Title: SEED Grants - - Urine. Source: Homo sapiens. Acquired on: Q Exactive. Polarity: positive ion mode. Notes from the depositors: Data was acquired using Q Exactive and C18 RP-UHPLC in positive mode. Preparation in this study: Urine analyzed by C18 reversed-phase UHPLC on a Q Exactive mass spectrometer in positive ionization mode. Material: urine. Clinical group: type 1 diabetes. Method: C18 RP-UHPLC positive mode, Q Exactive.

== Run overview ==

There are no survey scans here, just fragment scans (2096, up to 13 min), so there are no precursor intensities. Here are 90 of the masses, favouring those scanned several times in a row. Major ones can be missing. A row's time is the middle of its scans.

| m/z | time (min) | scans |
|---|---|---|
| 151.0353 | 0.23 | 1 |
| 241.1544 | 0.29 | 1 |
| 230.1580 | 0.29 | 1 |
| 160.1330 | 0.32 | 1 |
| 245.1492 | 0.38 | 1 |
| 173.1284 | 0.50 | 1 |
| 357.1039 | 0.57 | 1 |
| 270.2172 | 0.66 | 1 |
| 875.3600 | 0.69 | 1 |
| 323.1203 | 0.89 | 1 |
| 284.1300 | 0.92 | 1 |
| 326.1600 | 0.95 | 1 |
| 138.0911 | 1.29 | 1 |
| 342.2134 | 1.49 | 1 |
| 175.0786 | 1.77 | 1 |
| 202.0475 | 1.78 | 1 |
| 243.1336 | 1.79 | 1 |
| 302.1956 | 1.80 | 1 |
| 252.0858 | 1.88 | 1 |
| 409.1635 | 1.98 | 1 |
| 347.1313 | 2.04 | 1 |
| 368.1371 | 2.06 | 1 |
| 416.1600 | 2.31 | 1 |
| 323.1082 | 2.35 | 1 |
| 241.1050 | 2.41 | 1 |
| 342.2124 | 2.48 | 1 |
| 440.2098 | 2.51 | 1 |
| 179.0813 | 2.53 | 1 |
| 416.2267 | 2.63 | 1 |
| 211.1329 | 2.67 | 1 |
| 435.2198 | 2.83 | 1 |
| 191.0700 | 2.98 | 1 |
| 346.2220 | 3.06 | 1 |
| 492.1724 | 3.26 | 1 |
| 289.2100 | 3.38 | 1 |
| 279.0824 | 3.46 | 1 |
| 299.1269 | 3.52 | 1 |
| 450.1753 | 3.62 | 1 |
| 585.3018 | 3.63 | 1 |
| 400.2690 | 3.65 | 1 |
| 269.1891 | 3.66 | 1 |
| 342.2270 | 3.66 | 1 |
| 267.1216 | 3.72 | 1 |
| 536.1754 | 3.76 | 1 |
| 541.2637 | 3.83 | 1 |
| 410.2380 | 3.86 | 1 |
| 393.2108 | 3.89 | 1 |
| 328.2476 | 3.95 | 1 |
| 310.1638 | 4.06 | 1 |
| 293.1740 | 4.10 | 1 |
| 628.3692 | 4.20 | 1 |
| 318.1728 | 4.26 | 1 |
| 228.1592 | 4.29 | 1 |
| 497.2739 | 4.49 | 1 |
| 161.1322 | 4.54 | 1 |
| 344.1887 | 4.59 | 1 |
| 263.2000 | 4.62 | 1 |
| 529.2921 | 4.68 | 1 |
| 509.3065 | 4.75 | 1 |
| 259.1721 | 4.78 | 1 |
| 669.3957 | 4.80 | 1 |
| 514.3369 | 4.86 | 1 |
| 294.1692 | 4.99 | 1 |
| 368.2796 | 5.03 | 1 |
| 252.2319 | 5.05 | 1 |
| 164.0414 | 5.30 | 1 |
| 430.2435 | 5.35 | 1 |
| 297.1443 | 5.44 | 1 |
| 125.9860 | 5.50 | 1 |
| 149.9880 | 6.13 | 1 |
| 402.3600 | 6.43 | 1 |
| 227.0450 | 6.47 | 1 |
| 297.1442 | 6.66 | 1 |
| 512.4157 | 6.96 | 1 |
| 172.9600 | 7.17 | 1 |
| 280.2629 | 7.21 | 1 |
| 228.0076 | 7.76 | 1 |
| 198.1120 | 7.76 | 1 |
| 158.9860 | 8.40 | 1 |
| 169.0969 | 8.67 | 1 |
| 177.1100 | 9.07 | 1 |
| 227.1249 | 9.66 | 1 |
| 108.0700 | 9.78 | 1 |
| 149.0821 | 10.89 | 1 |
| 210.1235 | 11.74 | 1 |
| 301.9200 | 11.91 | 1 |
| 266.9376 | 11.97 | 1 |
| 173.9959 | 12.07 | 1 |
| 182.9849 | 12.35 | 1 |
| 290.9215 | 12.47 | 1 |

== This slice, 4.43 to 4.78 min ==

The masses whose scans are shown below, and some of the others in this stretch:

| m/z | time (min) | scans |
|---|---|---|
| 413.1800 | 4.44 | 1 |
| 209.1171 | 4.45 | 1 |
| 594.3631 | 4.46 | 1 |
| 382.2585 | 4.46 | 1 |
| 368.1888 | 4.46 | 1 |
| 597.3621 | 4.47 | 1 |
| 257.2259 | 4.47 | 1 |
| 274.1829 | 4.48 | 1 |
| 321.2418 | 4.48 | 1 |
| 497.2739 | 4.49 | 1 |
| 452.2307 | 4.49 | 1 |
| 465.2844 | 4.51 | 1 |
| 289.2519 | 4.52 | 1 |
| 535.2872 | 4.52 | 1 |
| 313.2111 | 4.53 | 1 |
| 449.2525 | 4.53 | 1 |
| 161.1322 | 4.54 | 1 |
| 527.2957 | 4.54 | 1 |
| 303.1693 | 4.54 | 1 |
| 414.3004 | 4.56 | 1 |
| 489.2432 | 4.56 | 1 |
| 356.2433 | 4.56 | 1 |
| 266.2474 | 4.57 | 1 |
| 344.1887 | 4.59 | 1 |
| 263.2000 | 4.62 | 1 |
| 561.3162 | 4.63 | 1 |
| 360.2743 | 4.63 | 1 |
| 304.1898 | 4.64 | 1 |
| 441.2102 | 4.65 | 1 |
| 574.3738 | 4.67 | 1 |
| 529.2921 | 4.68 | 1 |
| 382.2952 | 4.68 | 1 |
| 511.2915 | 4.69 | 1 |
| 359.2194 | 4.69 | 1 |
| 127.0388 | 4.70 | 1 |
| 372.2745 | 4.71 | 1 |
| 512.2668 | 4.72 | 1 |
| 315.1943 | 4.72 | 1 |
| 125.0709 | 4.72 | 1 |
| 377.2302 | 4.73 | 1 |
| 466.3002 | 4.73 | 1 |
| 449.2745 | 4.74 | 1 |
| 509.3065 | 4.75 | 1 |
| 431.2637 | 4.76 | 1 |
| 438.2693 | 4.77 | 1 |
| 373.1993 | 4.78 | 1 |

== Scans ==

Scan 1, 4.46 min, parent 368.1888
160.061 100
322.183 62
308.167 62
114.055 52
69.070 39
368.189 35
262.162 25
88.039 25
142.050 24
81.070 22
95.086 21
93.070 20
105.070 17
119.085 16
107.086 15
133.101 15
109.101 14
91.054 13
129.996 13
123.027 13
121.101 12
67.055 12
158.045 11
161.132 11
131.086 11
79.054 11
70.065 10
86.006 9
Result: Ion C19H30NO4S+, likely [M+H]+ of C19H29NO4S; structure open.
Assigned peaks:
67.055 C5H7+
69.070 C5H9+
70.065 C4H8N+
79.054 C6H7+
81.070 C6H9+
86.006 C3H4NS+
88.039 C3H6NO2+
91.054 C7H7+
93.070 C7H9+
95.086 C7H11+
105.070 C8H9+
107.086 C8H11+
109.101 C8H13+
114.055 C5H8NO2+
119.085 C9H11+
121.101 C9H13+
123.027 C7H7S+
129.996 C4H4NO2S+
131.086 C10H11+
133.101 C10H13+
142.050 C6H8NO3+
158.045 C6H8NO4+
160.061 C6H10NO4+
161.132 C12H17+
262.162 C16H24NS+
308.167 C17H26NO2S+ (C2H4O2 lost)
322.183 C18H28NO2S+ (CH2O2 lost)
368.189 precursor

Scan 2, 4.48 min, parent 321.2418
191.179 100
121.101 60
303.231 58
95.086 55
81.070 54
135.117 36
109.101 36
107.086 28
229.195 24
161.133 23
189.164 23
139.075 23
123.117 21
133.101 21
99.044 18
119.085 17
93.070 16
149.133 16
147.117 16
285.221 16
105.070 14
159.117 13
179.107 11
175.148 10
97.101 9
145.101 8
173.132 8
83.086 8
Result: Ion C20H33O3+, likely [M+H]+ of C20H32O3; structure open.
Assigned peaks:
81.070 C6H9+
83.086 C6H11+
93.070 C7H9+
95.086 C7H11+
97.101 C7H13+
99.044 C5H7O2+
105.070 C8H9+
107.086 C8H11+
109.101 C8H13+
119.085 C9H11+
121.101 C9H13+
123.117 C9H15+
133.101 C10H13+
135.117 C10H15+
139.075 C8H11O2+
145.101 C11H13+
147.117 C11H15+
149.133 C11H17+
159.117 C12H15+
161.133 C12H17+
173.132 C13H17+
175.148 C13H19+
179.107 C11H15O2+
189.164 C14H21+
191.179 C14H23+
229.195 C17H25+ (C3H8O3 lost)
285.221 C20H29O+ (2 H2O lost)
303.231 C20H31O2+ (H2O lost)

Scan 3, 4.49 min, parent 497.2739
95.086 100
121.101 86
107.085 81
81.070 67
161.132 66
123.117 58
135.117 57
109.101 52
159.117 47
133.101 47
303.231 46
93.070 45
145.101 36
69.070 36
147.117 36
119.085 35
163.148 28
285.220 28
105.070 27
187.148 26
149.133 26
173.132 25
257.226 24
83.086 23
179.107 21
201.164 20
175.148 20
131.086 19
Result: Ion formula C26H41O9+; adduct and structure open.
Assigned peaks:
69.070 C5H9+
81.070 C6H9+
83.086 C6H11+
93.070 C7H9+
95.086 C7H11+
105.070 C8H9+
107.085 C8H11+
109.101 C8H13+
119.085 C9H11+
121.101 C9H13+
123.117 C9H15+
131.086 C10H11+
133.101 C10H13+
135.117 C10H15+
145.101 C11H13+
147.117 C11H15+
149.133 C11H17+
159.117 C12H15+
161.132 C12H17+
163.148 C12H19+
173.132 C13H17+
175.148 C13H19+
179.107 C11H15O2+
187.148 C14H19+
201.164 C15H21+
257.226 C19H29+
285.220 C20H29O+
303.231 C20H31O2+

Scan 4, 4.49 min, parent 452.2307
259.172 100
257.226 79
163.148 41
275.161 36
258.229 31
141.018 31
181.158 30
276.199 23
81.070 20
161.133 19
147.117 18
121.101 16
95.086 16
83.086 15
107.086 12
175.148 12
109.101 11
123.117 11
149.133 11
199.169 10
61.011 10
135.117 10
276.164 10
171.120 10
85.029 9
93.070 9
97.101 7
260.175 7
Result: Losses from the precursor: C6H8O6 to 276.199. By mass alone: 163.148 C12H19+, 161.133 C12H17+, 149.133 C11H17+, 147.117 C11H15+, 141.018 C6H5O4+, 135.117 C10H15+, 123.117 C9H15+, 121.101 C9H13+, 109.101 C8H13+, 107.086 C8H11+, 97.101 C7H13+, 95.086 C7H11+, 93.070 C7H9+, 85.029 C4H5O2+, 83.086 C6H11+, 81.070 C6H9+. No formula scored well. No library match.

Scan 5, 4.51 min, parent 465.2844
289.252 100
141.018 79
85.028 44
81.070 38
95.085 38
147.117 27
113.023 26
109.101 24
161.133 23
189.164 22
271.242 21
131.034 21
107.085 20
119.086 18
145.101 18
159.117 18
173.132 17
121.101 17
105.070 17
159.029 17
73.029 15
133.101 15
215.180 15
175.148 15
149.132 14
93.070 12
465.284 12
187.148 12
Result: Tentative composition C26H41O7+.
Assigned peaks:
73.029 C3H5O2+
81.070 C6H9+
85.028 C4H5O2+
93.070 C7H9+
95.085 C7H11+
105.070 C8H9+
107.085 C8H11+
109.101 C8H13+
113.023 C5H5O3+
119.086 C9H11+
121.101 C9H13+
131.034 C5H7O4+
133.101 C10H13+
141.018 C6H5O4+
145.101 C11H13+
147.117 C11H15+
149.132 C11H17+
159.029 C6H7O5+
159.117 C12H15+
161.133 C12H17+
173.132 C13H17+
175.148 C13H19+
187.148 C14H19+
189.164 C14H21+
215.180 C16H23+
271.242 C20H31+
289.252 C20H33O+
465.284 precursor

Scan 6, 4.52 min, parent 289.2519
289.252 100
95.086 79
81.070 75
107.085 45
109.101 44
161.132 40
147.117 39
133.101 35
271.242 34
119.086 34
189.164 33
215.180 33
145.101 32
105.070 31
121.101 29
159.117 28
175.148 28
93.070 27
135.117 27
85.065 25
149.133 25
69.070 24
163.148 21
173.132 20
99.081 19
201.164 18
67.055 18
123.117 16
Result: Ion formula C20H33O+; adduct and structure open.
Assigned peaks:
67.055 C5H7+
69.070 C5H9+
81.070 C6H9+
85.065 C5H9O+
93.070 C7H9+
95.086 C7H11+
99.081 C6H11O+
105.070 C8H9+
107.085 C8H11+
109.101 C8H13+
119.086 C9H11+
121.101 C9H13+
123.117 C9H15+
133.101 C10H13+
135.117 C10H15+
145.101 C11H13+
147.117 C11H15+
149.133 C11H17+
159.117 C12H15+
161.132 C12H17+
163.148 C12H19+
173.132 C13H17+
175.148 C13H19+
189.164 C14H21+
201.164 C15H21+ (C5H12O lost)
215.180 C16H23+ (C4H10O lost)
271.242 C20H31+ (H2O lost)
289.252 precursor

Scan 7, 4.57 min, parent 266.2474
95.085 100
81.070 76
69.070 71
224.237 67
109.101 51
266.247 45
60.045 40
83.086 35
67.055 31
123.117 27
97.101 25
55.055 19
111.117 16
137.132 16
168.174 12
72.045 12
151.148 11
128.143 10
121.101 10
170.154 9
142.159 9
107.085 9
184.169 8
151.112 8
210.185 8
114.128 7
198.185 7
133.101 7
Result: Ion formula C17H32NO+; adduct and structure open.
Assigned peaks:
55.055 C4H7+
60.045 C2H6NO+
67.055 C5H7+
69.070 C5H9+
72.045 C3H6NO+
81.070 C6H9+
83.086 C6H11+
95.085 C7H11+
97.101 C7H13+
107.085 C8H11+
109.101 C8H13+
111.117 C8H15+
114.128 C7H16N+
121.101 C9H13+
123.117 C9H15+
128.143 C8H18N+
133.101 C10H13+
137.132 C10H17+
142.159 C9H20N+
151.112 C10H15O+
151.148 C11H19+
168.174 C11H22N+ (C6H10O lost)
170.154 C10H20NO+ (C7H12 lost)
184.169 C11H22NO+ (C6H10 lost)
198.185 C12H24NO+ (C5H8 lost)
210.185 C13H24NO+ (C4H8 lost)
224.237 C15H30N+ (C2H2O lost)
266.247 precursor

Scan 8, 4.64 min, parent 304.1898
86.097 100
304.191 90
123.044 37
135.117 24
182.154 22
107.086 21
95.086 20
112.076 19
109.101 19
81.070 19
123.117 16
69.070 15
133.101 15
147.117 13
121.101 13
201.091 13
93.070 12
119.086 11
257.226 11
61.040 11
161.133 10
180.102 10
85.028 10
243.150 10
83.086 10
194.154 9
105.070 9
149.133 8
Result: Tentative composition C18H26NO3+.
Assigned peaks:
69.070 C5H9+
81.070 C6H9+
83.086 C6H11+
85.028 C4H5O2+
86.097 C5H12N+
93.070 C7H9+
95.086 C7H11+
105.070 C8H9+
107.086 C8H11+
109.101 C8H13+
112.076 C6H10NO+
119.086 C9H11+
121.101 C9H13+
123.044 C7H7O2+
123.117 C9H15+
133.101 C10H13+
135.117 C10H15+
147.117 C11H15+
149.133 C11H17+
161.133 C12H17+
180.102 C10H14NO2+
182.154 C11H20NO+
194.154 C12H20NO+
201.091 C13H13O2+
304.191 precursor

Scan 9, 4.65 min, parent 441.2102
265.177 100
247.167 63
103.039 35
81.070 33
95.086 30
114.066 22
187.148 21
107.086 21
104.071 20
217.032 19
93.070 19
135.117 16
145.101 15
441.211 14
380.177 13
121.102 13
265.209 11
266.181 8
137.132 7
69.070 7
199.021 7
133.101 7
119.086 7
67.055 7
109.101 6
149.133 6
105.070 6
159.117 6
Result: Tentative composition C20H34NaO9+. This scan alone may not settle the call.
Assigned peaks:
67.055 C5H7+
69.070 C5H9+
81.070 C6H9+
93.070 C7H9+
95.086 C7H11+
103.039 C4H7O3+
105.070 C8H9+
107.086 C8H11+
109.101 C8H13+
119.086 C9H11+
121.102 C9H13+
133.101 C10H13+
135.117 C10H15+
137.132 C10H17+
145.101 C11H13+
149.133 C11H17+
159.117 C12H15+
187.148 C14H19+
199.021 C6H8NaO6+
217.032 C6H10NaO7+
247.167 C14H24NaO2+
265.177 C14H26NaO3+
441.211 precursor

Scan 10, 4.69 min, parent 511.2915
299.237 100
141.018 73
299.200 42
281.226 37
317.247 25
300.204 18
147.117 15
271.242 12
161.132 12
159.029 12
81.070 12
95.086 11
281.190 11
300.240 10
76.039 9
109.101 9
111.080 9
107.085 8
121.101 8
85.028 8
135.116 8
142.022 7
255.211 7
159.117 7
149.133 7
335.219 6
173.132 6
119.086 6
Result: Ion C27H43O9+, likely [M+H]+ of C27H42O9; structure open. Likely class: Steroids and steroid derivatives.
Assigned peaks:
81.070 C6H9+
85.028 C4H5O2+
95.086 C7H11+
107.085 C8H11+
109.101 C8H13+
111.080 C7H11O+
119.086 C9H11+
121.101 C9H13+
135.116 C10H15+
141.018 C6H5O4+
147.117 C11H15+
149.133 C11H17+
159.029 C6H7O5+
159.117 C12H15+
161.132 C12H17+
173.132 C13H17+
255.211 C19H27+
271.242 C20H31+
281.190 C20H25O+
281.226 C21H29+
299.200 C20H27O2+
299.237 C21H31O+
317.247 C21H33O2+

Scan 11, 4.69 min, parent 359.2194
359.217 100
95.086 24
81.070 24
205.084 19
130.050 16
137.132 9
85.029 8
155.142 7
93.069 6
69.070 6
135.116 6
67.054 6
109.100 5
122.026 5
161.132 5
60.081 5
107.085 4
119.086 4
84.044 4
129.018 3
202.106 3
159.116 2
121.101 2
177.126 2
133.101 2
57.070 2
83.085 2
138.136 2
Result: By mass alone: 161.132 C12H17+, 159.116 C12H15+, 137.132 C10H17+, 135.116 C10H15+, 133.101 C10H13+, 130.050 C5H8NO3+, 121.101 C9H13+, 119.086 C9H11+, 109.100 C8H13+, 107.085 C8H11+, 95.086 C7H11+, 93.069 C7H9+, 85.029 C4H5O2+, 84.044 C4H6NO+, 83.085 C6H11+, 81.070 C6H9+, 69.070 C5H9+, 67.054 C5H7+, 60.081 C3H10N+, 57.070 C4H9+. No formula scored well. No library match.

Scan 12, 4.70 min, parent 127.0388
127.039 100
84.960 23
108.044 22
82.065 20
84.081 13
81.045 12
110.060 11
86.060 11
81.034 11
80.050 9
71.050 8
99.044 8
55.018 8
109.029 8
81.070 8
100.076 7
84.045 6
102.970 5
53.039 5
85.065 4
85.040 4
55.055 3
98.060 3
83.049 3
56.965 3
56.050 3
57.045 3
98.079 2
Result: Losses from the precursor: H2O to 109.029, CO to 99.044, CH2O2 to 81.034, C2H2O3 to 53.039. By mass alone: 109.029 C6H5O2+, 99.044 C5H7O2+, 85.040 C3H5N2O+, 83.049 C5H7O+, 81.045 C4H5N2+, 81.034 C5H5O+, 71.050 C4H7O+, 57.045 C2H5N2+, 55.055 C4H7+, 55.018 C3H3O+, 53.039 C4H5+. No formula scored well. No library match.

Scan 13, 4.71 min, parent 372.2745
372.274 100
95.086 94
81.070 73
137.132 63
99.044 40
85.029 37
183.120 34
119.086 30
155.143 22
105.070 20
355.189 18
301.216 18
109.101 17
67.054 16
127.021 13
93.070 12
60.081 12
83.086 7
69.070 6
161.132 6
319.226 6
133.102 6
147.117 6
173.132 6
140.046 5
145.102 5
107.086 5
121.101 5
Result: Tentative composition C20H38NO5+. This scan alone may not settle the call.
Assigned peaks:
60.081 C3H10N+
67.054 C5H7+
69.070 C5H9+
81.070 C6H9+
83.086 C6H11+
85.029 C4H5O2+
93.070 C7H9+
95.086 C7H11+
99.044 C5H7O2+
105.070 C8H9+
107.086 C8H11+
109.101 C8H13+
119.086 C9H11+
121.101 C9H13+
133.102 C10H13+
137.132 C10H17+
145.102 C11H13+
147.117 C11H15+
155.143 C10H19O+
161.132 C12H17+
173.132 C13H17+
301.216 C20H29O2+
319.226 C20H31O3+ (2 H2O + NH3 lost)
372.274 precursor

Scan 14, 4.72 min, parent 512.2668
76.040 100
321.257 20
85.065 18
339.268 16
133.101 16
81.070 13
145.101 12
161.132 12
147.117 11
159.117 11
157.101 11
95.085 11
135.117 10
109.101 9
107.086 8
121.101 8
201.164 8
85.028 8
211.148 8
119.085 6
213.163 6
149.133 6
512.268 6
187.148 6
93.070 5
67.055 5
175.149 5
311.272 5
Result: Ion C26H42NO7S+, likely [M+H]+ of C26H41NO7S; structure open. Likely class: Steroids and steroid derivatives.
Assigned peaks:
67.055 C5H7+
76.040 C2H6NO2+
81.070 C6H9+
85.028 C4H5O2+
85.065 C5H9O+
93.070 C7H9+
95.085 C7H11+
107.086 C8H11+
109.101 C8H13+
119.085 C9H11+
121.101 C9H13+
133.101 C10H13+
135.117 C10H15+
145.101 C11H13+
147.117 C11H15+
149.133 C11H17+
157.101 C12H13+
159.117 C12H15+
161.132 C12H17+
175.149 C13H19+
187.148 C14H19+
201.164 C15H21+
211.148 C16H19+
213.163 C16H21+
311.272 C23H35+
321.257 C24H33+
339.268 C24H35O+
512.268 precursor
Possible structures (probability):
CC(CCC(=O)NCC(=O)O)C1CCC2C3CC=C4CC(OS(=O)(=O)O)CCC4(C)C3CCC12C as [M+H]+: 0.27
CC(CCC(=O)NCC(=O)O)C1CCC2C3C(O)CC4CC(OS(=O)(=O)O)CCC4(C)C3CCC12C as [M+H-H2O]+: 0.05
none of these: 0.68

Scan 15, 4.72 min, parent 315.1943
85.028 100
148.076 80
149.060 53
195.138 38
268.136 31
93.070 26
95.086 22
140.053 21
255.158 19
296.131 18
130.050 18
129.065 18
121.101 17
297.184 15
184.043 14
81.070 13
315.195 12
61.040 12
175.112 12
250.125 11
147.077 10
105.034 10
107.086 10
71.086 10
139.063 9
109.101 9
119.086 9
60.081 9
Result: Tentative composition C20H27O3+. This scan alone may not settle the call.
Assigned peaks:
71.086 C5H11+
81.070 C6H9+
85.028 C4H5O2+
93.070 C7H9+
95.086 C7H11+
105.034 C7H5O+
107.086 C8H11+
109.101 C8H13+
119.086 C9H11+
121.101 C9H13+
149.060 C9H9O2+
175.112 C12H15O+
195.138 C12H19O2+
297.184 C20H25O2+ (H2O lost)
315.195 precursor
Possible structures for C20H26O3 [M+H]+ (probability):
Estradiol acetate, CC(=O)Oc1ccc2c(c1)CCC1C2CCC2(C)C(O)CCC12: 0.27
4-Oxoretinoic acid, CC(C=CC1=C(C)C(=O)CCC1(C)C)=CC=CC(C)=CC(=O)O: 0.11
none of these: 0.62

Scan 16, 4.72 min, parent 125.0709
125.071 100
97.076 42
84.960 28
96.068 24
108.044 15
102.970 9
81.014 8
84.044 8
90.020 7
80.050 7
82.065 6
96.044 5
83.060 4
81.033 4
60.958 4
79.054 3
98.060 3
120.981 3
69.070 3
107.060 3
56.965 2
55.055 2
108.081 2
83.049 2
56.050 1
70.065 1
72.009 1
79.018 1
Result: Ion C6H9N2O+, likely [M+H]+ of C6H8N2O; structure open.
Assigned peaks:
55.055 C4H7+ (C2H2N2O lost)
69.070 C5H9+ (CN2O lost)
80.050 C5H6N+ (CH3NO lost)
81.033 C5H5O+ (CH4N2 lost)
82.065 C5H8N+ (HNCO lost)
83.060 C4H7N2+ (C2H2O lost)
84.044 C4H6NO+ (C2H3N lost)
96.044 C5H6NO+ (CH3N lost)
97.076 C5H9N2+ (CO lost)
98.060 C5H8NO+ (HCN lost)
107.060 C6H7N2+ (H2O lost)
108.044 C6H6NO+ (NH3 lost)
125.071 precursor

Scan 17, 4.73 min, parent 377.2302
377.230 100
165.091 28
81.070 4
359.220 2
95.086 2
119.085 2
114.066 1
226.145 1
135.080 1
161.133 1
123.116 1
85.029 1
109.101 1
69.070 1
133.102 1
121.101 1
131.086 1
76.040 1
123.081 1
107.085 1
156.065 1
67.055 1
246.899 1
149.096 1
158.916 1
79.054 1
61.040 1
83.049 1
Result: Tentative composition C22H33O5+.
Assigned peaks:
69.070 C5H9+
81.070 C6H9+
85.029 C4H5O2+
95.086 C7H11+
109.101 C8H13+
119.085 C9H11+
123.116 C9H15+
133.102 C10H13+
135.080 C9H11O+
161.133 C12H17+
165.091 C10H13O2+
359.220 C22H31O4+ (H2O lost)
377.230 precursor

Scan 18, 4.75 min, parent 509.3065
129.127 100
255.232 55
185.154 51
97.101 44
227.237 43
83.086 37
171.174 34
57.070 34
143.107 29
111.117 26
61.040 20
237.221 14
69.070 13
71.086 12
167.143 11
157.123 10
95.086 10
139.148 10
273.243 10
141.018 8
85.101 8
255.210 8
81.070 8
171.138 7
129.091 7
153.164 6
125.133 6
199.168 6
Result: By mass alone: 171.174 C11H23O+, 171.138 C10H19O2+, 167.143 C11H19O+, 157.123 C9H17O2+, 153.164 C11H21+, 143.107 C8H15O2+, 139.148 C10H19+, 129.127 C8H17O+, 129.091 C7H13O2+, 125.133 C9H17+, 111.117 C8H15+, 97.101 C7H13+, 95.086 C7H11+, 85.101 C6H13+, 83.086 C6H11+, 81.070 C6H9+, 71.086 C5H11+, 69.070 C5H9+, 57.070 C4H9+. Formula candidates: C23H45N2O10+, score 0.34. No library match.

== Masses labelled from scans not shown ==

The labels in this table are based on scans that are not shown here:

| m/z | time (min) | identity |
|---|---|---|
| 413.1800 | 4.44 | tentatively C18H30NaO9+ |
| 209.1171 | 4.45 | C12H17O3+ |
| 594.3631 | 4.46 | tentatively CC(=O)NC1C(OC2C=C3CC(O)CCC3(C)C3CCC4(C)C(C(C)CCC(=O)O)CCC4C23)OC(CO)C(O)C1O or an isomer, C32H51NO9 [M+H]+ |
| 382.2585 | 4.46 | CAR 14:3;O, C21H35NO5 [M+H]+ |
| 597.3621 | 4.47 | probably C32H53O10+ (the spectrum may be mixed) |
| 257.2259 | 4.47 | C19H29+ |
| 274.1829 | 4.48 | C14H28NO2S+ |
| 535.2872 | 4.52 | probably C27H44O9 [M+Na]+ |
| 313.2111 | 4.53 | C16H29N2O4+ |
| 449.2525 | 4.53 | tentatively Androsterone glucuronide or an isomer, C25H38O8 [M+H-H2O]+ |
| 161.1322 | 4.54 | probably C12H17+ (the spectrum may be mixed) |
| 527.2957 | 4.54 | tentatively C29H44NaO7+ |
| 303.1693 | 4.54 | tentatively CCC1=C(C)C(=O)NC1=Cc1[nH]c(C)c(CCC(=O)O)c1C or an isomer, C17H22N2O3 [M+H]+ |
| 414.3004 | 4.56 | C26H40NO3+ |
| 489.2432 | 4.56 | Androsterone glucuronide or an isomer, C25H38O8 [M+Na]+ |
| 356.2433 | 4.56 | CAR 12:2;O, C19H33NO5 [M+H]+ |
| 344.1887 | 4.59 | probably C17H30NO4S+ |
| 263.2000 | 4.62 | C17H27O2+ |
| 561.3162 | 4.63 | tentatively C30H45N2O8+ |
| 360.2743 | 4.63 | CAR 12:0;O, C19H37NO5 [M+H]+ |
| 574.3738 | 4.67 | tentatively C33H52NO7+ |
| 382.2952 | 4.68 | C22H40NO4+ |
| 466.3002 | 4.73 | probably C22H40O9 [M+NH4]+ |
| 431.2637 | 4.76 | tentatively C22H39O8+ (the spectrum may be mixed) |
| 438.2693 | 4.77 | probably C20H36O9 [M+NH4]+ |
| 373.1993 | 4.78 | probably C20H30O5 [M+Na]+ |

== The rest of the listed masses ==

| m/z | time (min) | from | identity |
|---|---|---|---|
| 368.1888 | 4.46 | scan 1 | probably C19H29NO4S [M+H]+ |
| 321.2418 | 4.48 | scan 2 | probably C20H32O3 [M+H]+ |
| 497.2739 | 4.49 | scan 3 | C26H41O9+ |
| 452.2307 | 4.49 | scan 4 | not assigned |
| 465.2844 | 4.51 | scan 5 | tentatively C26H41O7+ |
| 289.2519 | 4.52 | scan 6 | C20H33O+ |
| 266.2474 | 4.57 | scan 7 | C17H32NO+ |
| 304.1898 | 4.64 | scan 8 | tentatively C18H26NO3+ |
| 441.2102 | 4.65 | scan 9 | tentatively C20H34NaO9+ |
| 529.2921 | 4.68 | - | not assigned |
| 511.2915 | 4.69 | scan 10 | probably C27H42O9 [M+H]+ |
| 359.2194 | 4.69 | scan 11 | not assigned |
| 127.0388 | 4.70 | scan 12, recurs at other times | not assigned (perhaps background, or a peak's tail) |
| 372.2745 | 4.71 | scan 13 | tentatively C20H38NO5+ |
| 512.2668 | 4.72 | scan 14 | probably C26H41NO7S [M+H]+ |
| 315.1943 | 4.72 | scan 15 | tentatively C20H27O3+ |
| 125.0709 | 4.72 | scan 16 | probably C6H8N2O [M+H]+ |
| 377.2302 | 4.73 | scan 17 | tentatively C22H33O5+ |
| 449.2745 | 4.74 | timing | probably [M+H]+ of the molecule that gives 466.3002 (C22H40O9) |
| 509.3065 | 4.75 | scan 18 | not assigned |

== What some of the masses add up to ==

- At 4.73 min, 2 masses probably come from one molecule, C22H40O9: 466.3002 [M+NH4]+ and 449.2745 [M+H]+.